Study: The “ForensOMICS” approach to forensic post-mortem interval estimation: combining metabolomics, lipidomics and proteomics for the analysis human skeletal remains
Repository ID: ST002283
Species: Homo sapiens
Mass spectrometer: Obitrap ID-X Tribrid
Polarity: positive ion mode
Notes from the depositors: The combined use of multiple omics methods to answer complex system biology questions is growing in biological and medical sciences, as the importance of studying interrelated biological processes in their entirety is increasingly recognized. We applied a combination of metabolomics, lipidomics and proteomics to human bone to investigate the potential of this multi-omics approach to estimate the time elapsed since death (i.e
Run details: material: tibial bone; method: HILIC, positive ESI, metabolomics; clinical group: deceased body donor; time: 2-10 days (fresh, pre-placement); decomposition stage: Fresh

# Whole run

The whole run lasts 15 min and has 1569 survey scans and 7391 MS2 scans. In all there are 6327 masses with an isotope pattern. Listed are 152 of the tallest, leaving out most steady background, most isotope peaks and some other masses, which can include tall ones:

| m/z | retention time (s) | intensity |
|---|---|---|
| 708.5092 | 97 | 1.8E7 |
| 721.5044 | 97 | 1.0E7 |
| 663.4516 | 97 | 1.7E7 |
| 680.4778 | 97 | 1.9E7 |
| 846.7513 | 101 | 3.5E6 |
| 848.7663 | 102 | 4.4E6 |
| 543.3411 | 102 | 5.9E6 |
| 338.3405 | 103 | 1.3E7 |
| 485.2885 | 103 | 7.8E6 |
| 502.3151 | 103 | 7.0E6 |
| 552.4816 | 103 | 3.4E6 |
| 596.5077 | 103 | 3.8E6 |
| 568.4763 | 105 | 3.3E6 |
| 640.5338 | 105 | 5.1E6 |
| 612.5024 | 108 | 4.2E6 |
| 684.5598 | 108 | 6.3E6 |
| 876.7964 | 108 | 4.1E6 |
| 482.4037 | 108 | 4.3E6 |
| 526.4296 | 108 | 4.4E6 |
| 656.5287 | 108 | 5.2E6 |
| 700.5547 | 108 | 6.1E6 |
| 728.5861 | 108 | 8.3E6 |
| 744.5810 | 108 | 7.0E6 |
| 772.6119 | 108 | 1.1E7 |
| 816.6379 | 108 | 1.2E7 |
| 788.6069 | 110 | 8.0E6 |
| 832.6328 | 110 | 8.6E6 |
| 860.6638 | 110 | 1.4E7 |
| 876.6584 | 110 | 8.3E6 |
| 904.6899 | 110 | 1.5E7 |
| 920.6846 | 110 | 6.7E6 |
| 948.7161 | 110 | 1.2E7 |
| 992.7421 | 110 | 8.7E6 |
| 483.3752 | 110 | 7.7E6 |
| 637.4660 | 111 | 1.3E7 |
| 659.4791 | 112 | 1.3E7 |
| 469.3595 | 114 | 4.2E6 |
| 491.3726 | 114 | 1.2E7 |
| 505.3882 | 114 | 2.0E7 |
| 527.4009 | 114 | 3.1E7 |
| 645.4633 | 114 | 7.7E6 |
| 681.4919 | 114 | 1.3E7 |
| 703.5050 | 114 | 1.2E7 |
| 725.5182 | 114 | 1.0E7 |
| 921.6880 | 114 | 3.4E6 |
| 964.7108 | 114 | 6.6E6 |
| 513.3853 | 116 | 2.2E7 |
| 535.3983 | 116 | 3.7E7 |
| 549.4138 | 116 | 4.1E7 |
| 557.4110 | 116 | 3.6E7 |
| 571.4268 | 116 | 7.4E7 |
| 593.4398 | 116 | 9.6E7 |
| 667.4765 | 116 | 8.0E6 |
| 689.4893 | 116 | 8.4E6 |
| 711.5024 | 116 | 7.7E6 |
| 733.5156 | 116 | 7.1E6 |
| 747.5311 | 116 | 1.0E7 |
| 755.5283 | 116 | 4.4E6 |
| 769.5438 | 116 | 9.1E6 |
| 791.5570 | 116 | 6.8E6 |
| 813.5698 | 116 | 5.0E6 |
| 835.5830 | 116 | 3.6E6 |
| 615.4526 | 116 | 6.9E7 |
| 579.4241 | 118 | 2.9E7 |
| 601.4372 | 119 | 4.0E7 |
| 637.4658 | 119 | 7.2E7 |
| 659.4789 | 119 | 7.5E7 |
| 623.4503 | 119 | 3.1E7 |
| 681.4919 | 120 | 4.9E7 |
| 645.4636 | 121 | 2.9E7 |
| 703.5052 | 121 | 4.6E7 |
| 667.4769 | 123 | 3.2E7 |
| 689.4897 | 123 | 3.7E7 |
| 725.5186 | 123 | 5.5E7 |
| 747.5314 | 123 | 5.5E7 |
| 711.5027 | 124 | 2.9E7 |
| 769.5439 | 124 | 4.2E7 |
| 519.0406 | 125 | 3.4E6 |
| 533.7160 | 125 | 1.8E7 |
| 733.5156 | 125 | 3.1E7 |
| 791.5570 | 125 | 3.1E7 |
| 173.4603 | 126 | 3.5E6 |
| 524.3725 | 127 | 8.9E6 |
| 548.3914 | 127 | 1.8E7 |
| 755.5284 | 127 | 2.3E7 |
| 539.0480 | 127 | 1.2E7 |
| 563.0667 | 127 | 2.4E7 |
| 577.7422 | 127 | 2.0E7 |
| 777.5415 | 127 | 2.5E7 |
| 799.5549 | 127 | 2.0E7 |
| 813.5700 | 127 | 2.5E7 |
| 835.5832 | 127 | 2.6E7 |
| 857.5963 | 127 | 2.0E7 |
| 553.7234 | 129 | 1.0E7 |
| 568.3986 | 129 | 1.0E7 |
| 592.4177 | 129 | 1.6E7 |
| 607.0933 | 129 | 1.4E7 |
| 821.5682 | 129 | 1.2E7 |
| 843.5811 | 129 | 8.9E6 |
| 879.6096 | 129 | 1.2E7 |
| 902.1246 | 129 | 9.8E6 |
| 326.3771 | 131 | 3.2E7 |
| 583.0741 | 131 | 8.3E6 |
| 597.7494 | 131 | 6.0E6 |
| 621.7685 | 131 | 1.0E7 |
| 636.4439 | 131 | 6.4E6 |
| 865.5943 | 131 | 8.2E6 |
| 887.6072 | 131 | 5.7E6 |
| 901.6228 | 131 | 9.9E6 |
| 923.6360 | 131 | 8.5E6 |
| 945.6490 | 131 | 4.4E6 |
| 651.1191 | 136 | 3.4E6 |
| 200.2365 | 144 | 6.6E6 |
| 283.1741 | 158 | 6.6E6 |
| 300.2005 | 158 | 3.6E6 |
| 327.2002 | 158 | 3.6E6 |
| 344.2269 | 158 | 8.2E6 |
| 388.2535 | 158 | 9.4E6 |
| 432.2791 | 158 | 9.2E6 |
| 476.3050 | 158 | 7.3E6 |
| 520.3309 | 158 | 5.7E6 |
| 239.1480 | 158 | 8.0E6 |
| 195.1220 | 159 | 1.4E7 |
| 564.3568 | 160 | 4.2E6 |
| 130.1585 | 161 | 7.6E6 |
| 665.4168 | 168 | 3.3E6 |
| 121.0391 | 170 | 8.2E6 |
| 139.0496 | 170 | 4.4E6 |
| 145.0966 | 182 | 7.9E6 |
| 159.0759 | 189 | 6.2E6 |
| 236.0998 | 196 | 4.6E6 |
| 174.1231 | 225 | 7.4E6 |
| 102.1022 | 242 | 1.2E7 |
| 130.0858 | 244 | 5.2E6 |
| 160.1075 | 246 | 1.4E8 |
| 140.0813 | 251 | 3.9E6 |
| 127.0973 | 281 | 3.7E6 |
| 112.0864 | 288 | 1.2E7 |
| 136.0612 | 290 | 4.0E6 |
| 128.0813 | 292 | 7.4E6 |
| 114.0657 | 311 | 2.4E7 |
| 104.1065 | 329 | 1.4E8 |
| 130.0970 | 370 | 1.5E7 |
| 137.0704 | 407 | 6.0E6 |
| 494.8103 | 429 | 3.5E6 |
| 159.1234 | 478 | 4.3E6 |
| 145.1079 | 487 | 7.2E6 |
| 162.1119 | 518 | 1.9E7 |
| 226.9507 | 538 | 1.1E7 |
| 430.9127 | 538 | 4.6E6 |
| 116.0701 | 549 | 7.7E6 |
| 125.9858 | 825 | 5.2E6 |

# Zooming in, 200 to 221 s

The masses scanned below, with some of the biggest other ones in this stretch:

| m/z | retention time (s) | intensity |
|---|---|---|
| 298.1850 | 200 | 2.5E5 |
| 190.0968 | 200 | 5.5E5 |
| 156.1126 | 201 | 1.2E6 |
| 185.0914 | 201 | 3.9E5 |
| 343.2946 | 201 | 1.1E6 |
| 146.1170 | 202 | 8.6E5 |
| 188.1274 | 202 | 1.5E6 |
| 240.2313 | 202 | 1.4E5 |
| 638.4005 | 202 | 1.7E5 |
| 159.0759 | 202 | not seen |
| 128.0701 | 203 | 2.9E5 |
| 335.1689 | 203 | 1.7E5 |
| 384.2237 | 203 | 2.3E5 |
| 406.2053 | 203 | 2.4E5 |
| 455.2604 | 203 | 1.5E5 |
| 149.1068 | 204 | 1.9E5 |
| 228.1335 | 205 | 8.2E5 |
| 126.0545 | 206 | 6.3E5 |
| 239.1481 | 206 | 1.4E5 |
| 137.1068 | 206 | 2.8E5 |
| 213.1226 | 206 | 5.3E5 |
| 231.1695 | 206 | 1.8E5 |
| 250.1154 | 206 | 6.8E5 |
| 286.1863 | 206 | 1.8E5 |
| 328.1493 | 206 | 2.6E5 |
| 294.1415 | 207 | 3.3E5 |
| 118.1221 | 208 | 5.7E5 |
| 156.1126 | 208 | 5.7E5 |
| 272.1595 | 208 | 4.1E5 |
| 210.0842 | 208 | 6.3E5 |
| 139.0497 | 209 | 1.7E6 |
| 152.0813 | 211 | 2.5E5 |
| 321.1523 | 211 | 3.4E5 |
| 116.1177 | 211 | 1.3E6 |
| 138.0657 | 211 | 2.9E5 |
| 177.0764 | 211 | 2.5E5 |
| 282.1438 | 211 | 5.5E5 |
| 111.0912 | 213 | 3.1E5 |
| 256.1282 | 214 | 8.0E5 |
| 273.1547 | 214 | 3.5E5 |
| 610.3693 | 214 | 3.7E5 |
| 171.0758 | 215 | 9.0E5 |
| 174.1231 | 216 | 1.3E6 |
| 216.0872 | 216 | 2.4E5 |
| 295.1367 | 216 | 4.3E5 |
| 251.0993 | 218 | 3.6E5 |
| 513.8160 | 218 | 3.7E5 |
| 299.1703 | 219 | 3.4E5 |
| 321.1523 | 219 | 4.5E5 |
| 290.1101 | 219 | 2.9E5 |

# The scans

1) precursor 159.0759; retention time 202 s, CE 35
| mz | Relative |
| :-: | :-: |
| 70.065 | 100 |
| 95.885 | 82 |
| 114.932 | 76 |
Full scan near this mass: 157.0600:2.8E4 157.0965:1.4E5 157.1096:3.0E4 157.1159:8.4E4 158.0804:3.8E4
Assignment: C6H11N2O3+; most likely C6H10N2O3 as [M+H]+. No structure assigned.

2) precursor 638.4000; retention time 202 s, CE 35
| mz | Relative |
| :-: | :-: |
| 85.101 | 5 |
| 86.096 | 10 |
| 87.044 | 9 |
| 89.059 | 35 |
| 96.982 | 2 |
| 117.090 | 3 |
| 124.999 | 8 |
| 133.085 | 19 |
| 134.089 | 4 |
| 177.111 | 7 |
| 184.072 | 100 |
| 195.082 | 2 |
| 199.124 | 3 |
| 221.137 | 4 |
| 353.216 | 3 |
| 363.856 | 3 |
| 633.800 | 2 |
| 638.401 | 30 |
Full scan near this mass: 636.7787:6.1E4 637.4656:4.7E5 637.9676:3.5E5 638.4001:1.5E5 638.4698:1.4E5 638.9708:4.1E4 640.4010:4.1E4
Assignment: Ranked ion formulas (unconfirmed): C31H61NO10P+, score 0.85. If right, neutral C31H60NO10P, [M+H]+. If C31H61NO10P+: assigned product ions: 221.137 C10H21O5+, 184.072 C5H15NO4P+, 177.111 C8H17O4+, 133.085 C6H13O3+, 124.999 C2H6O4P+, 89.059 C4H9O2+, 87.044 C4H7O2+, 86.096 C5H12N+, 85.101 C6H13+. The spectrum may be mixed.

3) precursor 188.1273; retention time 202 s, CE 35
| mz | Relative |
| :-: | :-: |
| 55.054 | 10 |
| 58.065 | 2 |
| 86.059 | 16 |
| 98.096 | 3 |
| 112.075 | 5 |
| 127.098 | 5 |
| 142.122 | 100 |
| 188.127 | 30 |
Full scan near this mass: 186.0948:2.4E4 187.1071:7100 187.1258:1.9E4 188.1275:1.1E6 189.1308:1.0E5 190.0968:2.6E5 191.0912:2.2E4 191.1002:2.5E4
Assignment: [M+H]+ of C9H17NO3; probably 4-methyl-2-(2-oxopropylamino)pentanoic acid, CC(=O)CNC(CC(C)C)C(=O)O or a near isomer. (p = 0.72). Likely class: Carboxylic acids and derivatives.
Annotated peaks: 55.054 C4H7+ | 86.059 C4H8NO+ | 112.075 C6H10NO+ (loss of C3H8O2) | 142.122 C8H16NO+ (loss of CH2O2) | 188.127 C9H18NO3+ (precursor)

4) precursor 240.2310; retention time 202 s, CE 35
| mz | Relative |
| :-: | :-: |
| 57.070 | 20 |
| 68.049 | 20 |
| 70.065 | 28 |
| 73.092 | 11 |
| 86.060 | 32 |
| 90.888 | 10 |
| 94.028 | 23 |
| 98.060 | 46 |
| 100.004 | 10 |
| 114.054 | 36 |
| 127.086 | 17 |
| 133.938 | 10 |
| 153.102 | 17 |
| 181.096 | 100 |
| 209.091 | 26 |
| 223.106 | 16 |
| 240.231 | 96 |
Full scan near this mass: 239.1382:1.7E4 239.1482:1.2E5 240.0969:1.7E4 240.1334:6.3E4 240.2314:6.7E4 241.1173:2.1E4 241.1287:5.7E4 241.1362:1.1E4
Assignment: Tentative composition C15H30NO+. A better scan would help confirm this. The spectrum may be mixed.

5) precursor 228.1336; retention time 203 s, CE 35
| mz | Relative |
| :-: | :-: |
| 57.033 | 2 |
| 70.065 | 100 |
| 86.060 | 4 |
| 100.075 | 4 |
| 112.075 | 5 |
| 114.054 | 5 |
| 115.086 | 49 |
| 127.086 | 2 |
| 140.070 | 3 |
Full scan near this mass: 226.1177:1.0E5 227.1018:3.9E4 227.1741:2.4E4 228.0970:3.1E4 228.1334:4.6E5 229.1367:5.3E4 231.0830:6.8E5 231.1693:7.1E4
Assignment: Tentatively 1-[2-(propanoylamino)acetyl]pyrrolidine-2-carboxamide, CCC(=O)NCC(=O)N1CCCC1C(N)=O or a related isomer (C10H17N3O3, [M+H]+). (p = 0.50). Likely class: Carboxylic acids and derivatives.
Annotated peaks: 70.065 C4H8N+ | 100.075 C5H10NO+ | 112.075 C6H10NO+ | 114.054 C5H8NO2+ | 115.086 C5H11N2O+

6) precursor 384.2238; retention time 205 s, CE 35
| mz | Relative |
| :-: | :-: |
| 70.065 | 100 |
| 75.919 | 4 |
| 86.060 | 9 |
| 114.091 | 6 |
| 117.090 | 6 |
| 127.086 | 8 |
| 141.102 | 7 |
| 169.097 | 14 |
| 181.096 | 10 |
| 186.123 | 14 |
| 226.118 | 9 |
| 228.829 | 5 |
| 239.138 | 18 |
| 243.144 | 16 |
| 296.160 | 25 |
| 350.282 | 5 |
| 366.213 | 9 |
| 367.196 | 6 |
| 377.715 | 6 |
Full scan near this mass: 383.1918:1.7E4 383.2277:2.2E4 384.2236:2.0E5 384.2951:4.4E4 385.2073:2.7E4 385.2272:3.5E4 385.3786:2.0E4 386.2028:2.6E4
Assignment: Tentative composition C17H30N5O5+. (p = 0.69).
Annotated peaks: 70.065 C4H8N+ | 86.060 C4H8NO+ | 114.091 C6H12NO+ | 117.090 C6H13O2+ | 127.086 C6H11N2O+ | 141.102 C7H13N2O+ | 169.097 C8H13N2O2+ | 181.096 C9H13N2O2+ | 186.123 C8H16N3O2+ | 226.118 C10H16N3O3+ | 239.138 C12H19N2O3+ | 243.144 C10H19N4O3+ | 296.160 C14H22N3O4+ (loss of C3H8N2O) | 367.196 C17H27N4O5+ (loss of NH3)

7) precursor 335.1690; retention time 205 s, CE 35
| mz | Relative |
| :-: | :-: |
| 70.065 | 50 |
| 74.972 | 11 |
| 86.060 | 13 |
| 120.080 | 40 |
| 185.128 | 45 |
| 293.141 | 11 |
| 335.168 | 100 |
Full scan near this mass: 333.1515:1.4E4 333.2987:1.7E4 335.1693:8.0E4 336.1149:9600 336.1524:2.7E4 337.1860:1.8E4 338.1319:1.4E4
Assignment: Not annotated.

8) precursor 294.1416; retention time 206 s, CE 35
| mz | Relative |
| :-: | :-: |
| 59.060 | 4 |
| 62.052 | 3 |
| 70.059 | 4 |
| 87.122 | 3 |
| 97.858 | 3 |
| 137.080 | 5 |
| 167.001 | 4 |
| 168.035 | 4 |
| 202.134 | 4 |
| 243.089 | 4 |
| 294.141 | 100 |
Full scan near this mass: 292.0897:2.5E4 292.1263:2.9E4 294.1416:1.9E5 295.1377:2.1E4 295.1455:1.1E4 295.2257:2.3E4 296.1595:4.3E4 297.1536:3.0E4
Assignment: Ion formula C12H21N3NaO4+; adduct and structure open. This ion alone may not settle the call.

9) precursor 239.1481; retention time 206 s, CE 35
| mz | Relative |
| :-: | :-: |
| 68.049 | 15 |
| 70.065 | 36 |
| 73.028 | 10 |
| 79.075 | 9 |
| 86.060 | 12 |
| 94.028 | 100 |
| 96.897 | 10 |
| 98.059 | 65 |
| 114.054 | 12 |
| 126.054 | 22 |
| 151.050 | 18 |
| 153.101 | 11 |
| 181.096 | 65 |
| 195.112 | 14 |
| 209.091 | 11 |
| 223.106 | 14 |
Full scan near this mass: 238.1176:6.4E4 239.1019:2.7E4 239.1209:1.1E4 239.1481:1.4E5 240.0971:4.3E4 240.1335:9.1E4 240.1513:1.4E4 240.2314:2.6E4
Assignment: Unknown.

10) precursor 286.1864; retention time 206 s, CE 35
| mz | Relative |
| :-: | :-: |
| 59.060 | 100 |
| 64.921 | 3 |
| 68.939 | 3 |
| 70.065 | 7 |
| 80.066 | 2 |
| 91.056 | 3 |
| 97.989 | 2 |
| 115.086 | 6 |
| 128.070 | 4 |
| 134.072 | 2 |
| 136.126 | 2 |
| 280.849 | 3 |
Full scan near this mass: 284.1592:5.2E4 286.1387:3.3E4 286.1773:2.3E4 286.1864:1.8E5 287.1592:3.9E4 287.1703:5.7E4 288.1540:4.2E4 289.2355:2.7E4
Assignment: Tentative composition C12H24N5O3+. (p = 0.76).
Annotated peaks: 59.060 C2H7N2+ | 70.065 C4H8N+ | 115.086 C5H11N2O+

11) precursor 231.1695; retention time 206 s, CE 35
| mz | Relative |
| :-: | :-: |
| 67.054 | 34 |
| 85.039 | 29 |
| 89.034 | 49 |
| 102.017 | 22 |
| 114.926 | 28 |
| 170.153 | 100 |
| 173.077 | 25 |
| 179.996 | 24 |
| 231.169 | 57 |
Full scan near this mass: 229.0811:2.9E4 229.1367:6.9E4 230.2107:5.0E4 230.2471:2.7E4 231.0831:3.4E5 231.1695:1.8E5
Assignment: Tentative composition C11H23N2O3+. (p = 0.59) The spectrum may be mixed.
Structure candidates for C11H22N2O3 [M+H]+, most likely first: NC(=O)NCCCCCCCCCC(=O)O (in silico), p=0.14 | other, p=0.86
Annotated peaks: 67.054 C5H7+ | 85.039 C3H5N2O+ | 89.034 C2H5N2O2+ | 102.017 C3H4NO3+ | 170.153 C10H20NO+ (loss of CH3NO2) | 231.169 C11H23N2O3+ (precursor)

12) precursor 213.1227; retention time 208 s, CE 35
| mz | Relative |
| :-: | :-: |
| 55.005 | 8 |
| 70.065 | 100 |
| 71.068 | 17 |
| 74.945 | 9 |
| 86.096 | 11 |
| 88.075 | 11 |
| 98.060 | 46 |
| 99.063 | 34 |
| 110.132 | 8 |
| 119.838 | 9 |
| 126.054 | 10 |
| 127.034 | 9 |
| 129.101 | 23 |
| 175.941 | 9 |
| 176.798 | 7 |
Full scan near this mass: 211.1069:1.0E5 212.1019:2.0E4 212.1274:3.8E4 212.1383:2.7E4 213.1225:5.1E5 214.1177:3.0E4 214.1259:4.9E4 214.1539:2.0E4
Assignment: C10H17N2O3+; most likely C10H16N2O3 as [M+H]+. No structure assigned. (p = 0.95). Likely class: Carboxylic acids and derivatives.
Structure candidates for C10H16N2O3 [M+H]+, most likely first: 2-(morpholine-4-carbonyl)pyrrolidine-1-carbaldehyde, O=CN1CCCC1C(=O)N1CCOCC1, p=0.23 | Pro-Pro, O=C(O)C1CCCN1C(=O)C1CCCN1, p=0.05 | other, p=0.72
Annotated peaks: 70.065 C4H8N+ | 86.096 C5H12N+ | 88.075 C4H10NO+ | 98.060 C5H8NO+ | 126.054 C6H8NO2+ (loss of C4H9NO) | 129.101 C6H13N2O+ (loss of C4H4O2)

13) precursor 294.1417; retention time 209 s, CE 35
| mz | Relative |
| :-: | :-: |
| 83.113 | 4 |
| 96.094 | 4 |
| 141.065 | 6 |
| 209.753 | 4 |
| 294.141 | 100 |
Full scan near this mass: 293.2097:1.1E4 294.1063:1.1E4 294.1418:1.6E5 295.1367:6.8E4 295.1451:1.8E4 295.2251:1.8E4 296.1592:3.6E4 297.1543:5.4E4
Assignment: C12H21N3NaO4+; most likely C12H21N3O4 as [M+Na]+. No structure assigned. (p = 0.93). Likely class: Carboxylic acids and derivatives. This ion alone may not settle the call.
Annotated peaks: 141.065 C6H9N2O2+ | 294.141 C12H21N3NaO4+ (precursor)

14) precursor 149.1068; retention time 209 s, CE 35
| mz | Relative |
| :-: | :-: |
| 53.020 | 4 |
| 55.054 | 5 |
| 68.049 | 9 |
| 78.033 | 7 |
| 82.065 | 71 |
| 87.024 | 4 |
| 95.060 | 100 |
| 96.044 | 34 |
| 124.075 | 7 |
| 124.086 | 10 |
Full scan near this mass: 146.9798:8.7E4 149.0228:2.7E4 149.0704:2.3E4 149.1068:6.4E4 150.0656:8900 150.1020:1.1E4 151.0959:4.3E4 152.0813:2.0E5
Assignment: C9H13N2+; most likely C9H12N2 as [M+H]+. No structure assigned. (p = 0.90).
Structure candidates for C9H12N2 [M+H]+, most likely first: N-but-1-en-2-ylpyridin-3-amine, C=C(CC)Nc1cccnc1, p=0.08 | 8-methyl-8-azabicyclo[3.2.1]oct-2-ene-2-carbonitrile, CN1C2CC=C(C#N)C1CC2, p=0.04 | other, p=0.88
Annotated peaks: 55.054 C4H7+ (loss of C5H6N2) | 68.049 C4H6N+ (loss of C5H7N) | 78.033 C5H4N+ (loss of C4H9N) | 82.065 C5H8N+ (loss of C4H5N) | 95.060 C5H7N2+ (loss of C4H6)

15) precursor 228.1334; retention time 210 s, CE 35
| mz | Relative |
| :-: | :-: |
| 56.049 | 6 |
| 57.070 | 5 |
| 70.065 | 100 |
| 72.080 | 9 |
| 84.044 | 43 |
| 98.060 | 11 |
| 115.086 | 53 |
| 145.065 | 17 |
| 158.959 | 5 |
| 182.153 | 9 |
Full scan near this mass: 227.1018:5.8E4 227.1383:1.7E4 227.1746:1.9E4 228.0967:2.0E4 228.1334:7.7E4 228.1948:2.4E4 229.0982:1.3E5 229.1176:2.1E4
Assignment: C10H18N3O3+; most likely C10H17N3O3 as [M+H]+. No structure assigned. (p = 0.95). Likely class: Carboxylic acids and derivatives.
Structure candidates for C10H17N3O3 [M+H]+, most likely first: 1-[2-(propanoylamino)acetyl]pyrrolidine-2-carboxamide, CCC(=O)NCC(=O)N1CCCC1C(N)=O, p=0.51 | other, p=0.49
Annotated peaks: 56.049 C3H6N+ | 57.070 C4H9+ | 70.065 C4H8N+ | 72.080 C4H10N+ | 84.044 C4H6NO+ | 98.060 C5H8NO+ | 115.086 C5H11N2O+

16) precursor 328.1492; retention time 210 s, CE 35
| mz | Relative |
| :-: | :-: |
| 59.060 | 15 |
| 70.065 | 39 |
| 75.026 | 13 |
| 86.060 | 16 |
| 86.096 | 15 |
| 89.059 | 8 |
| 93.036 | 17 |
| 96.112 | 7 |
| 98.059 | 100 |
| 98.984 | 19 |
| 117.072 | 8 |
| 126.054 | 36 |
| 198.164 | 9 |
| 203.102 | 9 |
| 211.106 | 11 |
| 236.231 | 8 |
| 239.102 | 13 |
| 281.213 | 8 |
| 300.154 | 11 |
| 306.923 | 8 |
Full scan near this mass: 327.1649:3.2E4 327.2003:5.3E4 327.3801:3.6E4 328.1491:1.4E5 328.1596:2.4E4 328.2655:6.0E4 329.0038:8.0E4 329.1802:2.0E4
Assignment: C14H22N3O6+; most likely C14H21N3O6 as [M+H]+. No structure assigned. (p = 0.96).
Structure candidates for C14H21N3O6 [M+H]+, most likely first: CC(NC(=O)C1CC(O)CN1C(=O)C1CCCN1C=O)C(=O)O (in silico), p=0.22 | other, p=0.78
Annotated peaks: 59.060 C2H7N2+ | 70.065 C4H8N+ | 86.060 C4H8NO+ | 86.096 C5H12N+ | 89.059 C4H9O2+ | 98.059 C5H8NO+ | 126.054 C6H8NO2+ | 203.102 C8H15N2O4+ | 211.106 C10H15N2O3+ | 239.102 C11H15N2O4+ (loss of C3H7NO2) | 300.154 C13H22N3O5+ (loss of CO)

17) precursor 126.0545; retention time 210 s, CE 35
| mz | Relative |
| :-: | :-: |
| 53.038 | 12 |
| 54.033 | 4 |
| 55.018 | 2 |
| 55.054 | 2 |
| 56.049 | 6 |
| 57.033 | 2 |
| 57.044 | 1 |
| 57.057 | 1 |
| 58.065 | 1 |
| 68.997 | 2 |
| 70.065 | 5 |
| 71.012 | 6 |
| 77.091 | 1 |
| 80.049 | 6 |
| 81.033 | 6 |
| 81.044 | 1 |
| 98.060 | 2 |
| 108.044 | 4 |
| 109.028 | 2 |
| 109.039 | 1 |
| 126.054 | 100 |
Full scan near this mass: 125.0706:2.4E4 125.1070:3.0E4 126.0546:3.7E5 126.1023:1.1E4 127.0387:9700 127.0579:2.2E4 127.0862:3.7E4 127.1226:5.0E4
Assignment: Ion formula C6H8NO2+; adduct and structure open. (p = 1.00).
Annotated peaks: 53.038 C4H5+ (loss of C2H3NO2) | 54.033 C3H4N+ (loss of C3H4O2) | 55.018 C3H3O+ (loss of C3H5NO) | 55.054 C4H7+ (loss of C2HNO2) | 56.049 C3H6N+ (loss of C3H2O2) | 57.033 C3H5O+ (loss of C3H3NO) | 68.997 C3HO2+ (loss of C3H7N) | 70.065 C4H8N+ (loss of C2O2) | 71.012 C3H3O2+ (loss of C3H5N) | 80.049 C5H6N+ (loss of CH2O2) | 81.033 C5H5O+ (loss of CH3NO) | 98.060 C5H8NO+ (loss of CO) | 108.044 C6H6NO+ (loss of H2O) | 109.028 C6H5O2+ (loss of NH3) | 126.054 C6H8NO2+ (precursor)

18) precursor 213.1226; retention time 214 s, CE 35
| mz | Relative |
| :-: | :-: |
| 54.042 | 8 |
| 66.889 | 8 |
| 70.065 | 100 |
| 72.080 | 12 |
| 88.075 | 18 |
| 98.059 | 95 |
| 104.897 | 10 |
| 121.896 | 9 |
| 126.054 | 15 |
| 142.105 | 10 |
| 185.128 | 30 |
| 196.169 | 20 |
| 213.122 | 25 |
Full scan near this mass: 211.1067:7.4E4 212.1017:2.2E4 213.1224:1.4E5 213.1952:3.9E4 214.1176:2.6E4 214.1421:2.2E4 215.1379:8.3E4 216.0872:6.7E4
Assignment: C10H17N2O3+; most likely C10H16N2O3 as [M+H]+. No structure assigned. (p = 0.95). Likely class: Carboxylic acids and derivatives.
Structure candidates for C10H16N2O3 [M+H]+, most likely first: 2-(morpholine-4-carbonyl)pyrrolidine-1-carbaldehyde, O=CN1CCCC1C(=O)N1CCOCC1, p=0.31 | other, p=0.69
Annotated peaks: 70.065 C4H8N+ | 72.080 C4H10N+ | 88.075 C4H10NO+ | 98.059 C5H8NO+ | 126.054 C6H8NO2+ (loss of C4H9NO) | 185.128 C9H17N2O2+ (loss of CO) | 213.122 C10H17N2O3+ (precursor)

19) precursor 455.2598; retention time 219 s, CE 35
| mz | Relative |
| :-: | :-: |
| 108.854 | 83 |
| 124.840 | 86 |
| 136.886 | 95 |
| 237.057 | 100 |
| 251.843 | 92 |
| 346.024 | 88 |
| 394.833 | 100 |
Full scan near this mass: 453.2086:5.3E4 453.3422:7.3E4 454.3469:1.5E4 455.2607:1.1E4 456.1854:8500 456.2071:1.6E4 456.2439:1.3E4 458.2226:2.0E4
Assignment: Tentative composition C20H35N6O6+. This ion alone may not settle the call. Some main peaks are unassigned, so the spectrum may be mixed.

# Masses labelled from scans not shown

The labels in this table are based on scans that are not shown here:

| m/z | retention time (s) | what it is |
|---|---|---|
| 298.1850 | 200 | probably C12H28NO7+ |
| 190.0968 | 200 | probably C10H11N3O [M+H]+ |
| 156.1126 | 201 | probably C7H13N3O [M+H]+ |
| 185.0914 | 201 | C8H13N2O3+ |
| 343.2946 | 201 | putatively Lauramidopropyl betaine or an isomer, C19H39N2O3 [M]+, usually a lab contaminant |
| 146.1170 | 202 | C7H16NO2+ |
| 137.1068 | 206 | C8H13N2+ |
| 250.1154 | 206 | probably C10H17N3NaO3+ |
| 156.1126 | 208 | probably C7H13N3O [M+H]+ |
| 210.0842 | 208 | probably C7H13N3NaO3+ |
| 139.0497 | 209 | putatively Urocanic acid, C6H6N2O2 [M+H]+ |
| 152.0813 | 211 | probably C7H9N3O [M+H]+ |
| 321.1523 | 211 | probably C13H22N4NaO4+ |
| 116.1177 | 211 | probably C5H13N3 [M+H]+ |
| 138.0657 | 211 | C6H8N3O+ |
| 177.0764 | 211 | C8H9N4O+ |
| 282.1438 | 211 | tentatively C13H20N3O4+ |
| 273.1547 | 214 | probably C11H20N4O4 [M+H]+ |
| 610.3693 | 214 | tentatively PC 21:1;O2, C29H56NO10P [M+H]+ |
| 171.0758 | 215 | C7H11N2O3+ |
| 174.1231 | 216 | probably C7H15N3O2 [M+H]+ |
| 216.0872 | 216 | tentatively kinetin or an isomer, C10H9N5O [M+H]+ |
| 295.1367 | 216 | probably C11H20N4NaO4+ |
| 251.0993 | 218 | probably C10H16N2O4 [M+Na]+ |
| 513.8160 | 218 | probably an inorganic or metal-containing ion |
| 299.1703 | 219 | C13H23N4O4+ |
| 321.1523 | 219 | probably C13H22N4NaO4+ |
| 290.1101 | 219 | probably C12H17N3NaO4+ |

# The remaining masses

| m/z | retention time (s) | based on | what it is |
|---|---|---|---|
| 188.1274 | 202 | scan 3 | likely 4-methyl-2-(2-oxopropylamino)pentanoic acid or an isomer, C9H17NO3 [M+H]+ |
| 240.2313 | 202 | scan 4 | tentatively C15H30NO+ (the spectrum may be mixed) |
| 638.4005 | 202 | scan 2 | not assigned |
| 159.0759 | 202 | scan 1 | probably C6H10N2O3 [M+H]+ (not in the survey scan, so doubtful) |
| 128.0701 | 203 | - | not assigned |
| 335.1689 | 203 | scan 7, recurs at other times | not assigned (perhaps background, or a peak's tail) |
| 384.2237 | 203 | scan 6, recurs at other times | tentatively C17H30N5O5+ (perhaps background, or a peak's tail) |
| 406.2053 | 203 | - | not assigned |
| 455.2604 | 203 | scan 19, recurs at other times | tentatively C20H35N6O6+ (the spectrum may be mixed) (perhaps background, or a peak's tail) |
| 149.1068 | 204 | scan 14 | probably C9H12N2 [M+H]+ |
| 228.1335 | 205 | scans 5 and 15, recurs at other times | tentatively 1-[2-(propanoylamino)acetyl]pyrrolidine-2-carboxamide or an isomer, C10H17N3O3 [M+H]+ (perhaps background, or a peak's tail) |
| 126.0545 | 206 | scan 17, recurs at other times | C6H8NO2+ (perhaps background, or a peak's tail) |
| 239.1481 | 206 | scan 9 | not assigned |
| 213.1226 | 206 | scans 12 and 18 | probably C10H16N2O3 [M+H]+ |
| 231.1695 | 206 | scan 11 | tentatively C11H23N2O3+ (the spectrum may be mixed) |
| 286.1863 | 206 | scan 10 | tentatively C12H24N5O3+ |
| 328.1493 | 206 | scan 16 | probably C14H21N3O6 [M+H]+ |
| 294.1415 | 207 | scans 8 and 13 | probably C12H21N3O4 [M+Na]+ |
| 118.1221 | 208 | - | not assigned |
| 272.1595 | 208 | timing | probably [M+H]+ of the molecule that gives 294.1415 (C12H21N3O4) |
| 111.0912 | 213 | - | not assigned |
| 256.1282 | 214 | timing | probably [M+H-NH3]+ of the molecule that gives 273.1547 (C11H20N4O4) |

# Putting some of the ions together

- At 207 s, 2 masses probably come from one molecule, C12H21N3O4: 294.1415 [M+Na]+ and 272.1595 [M+H]+.
- At 214 s, 2 masses probably come from one molecule, C11H20N4O4: 273.1547 [M+H]+ and 256.1282 [M+H-NH3]+.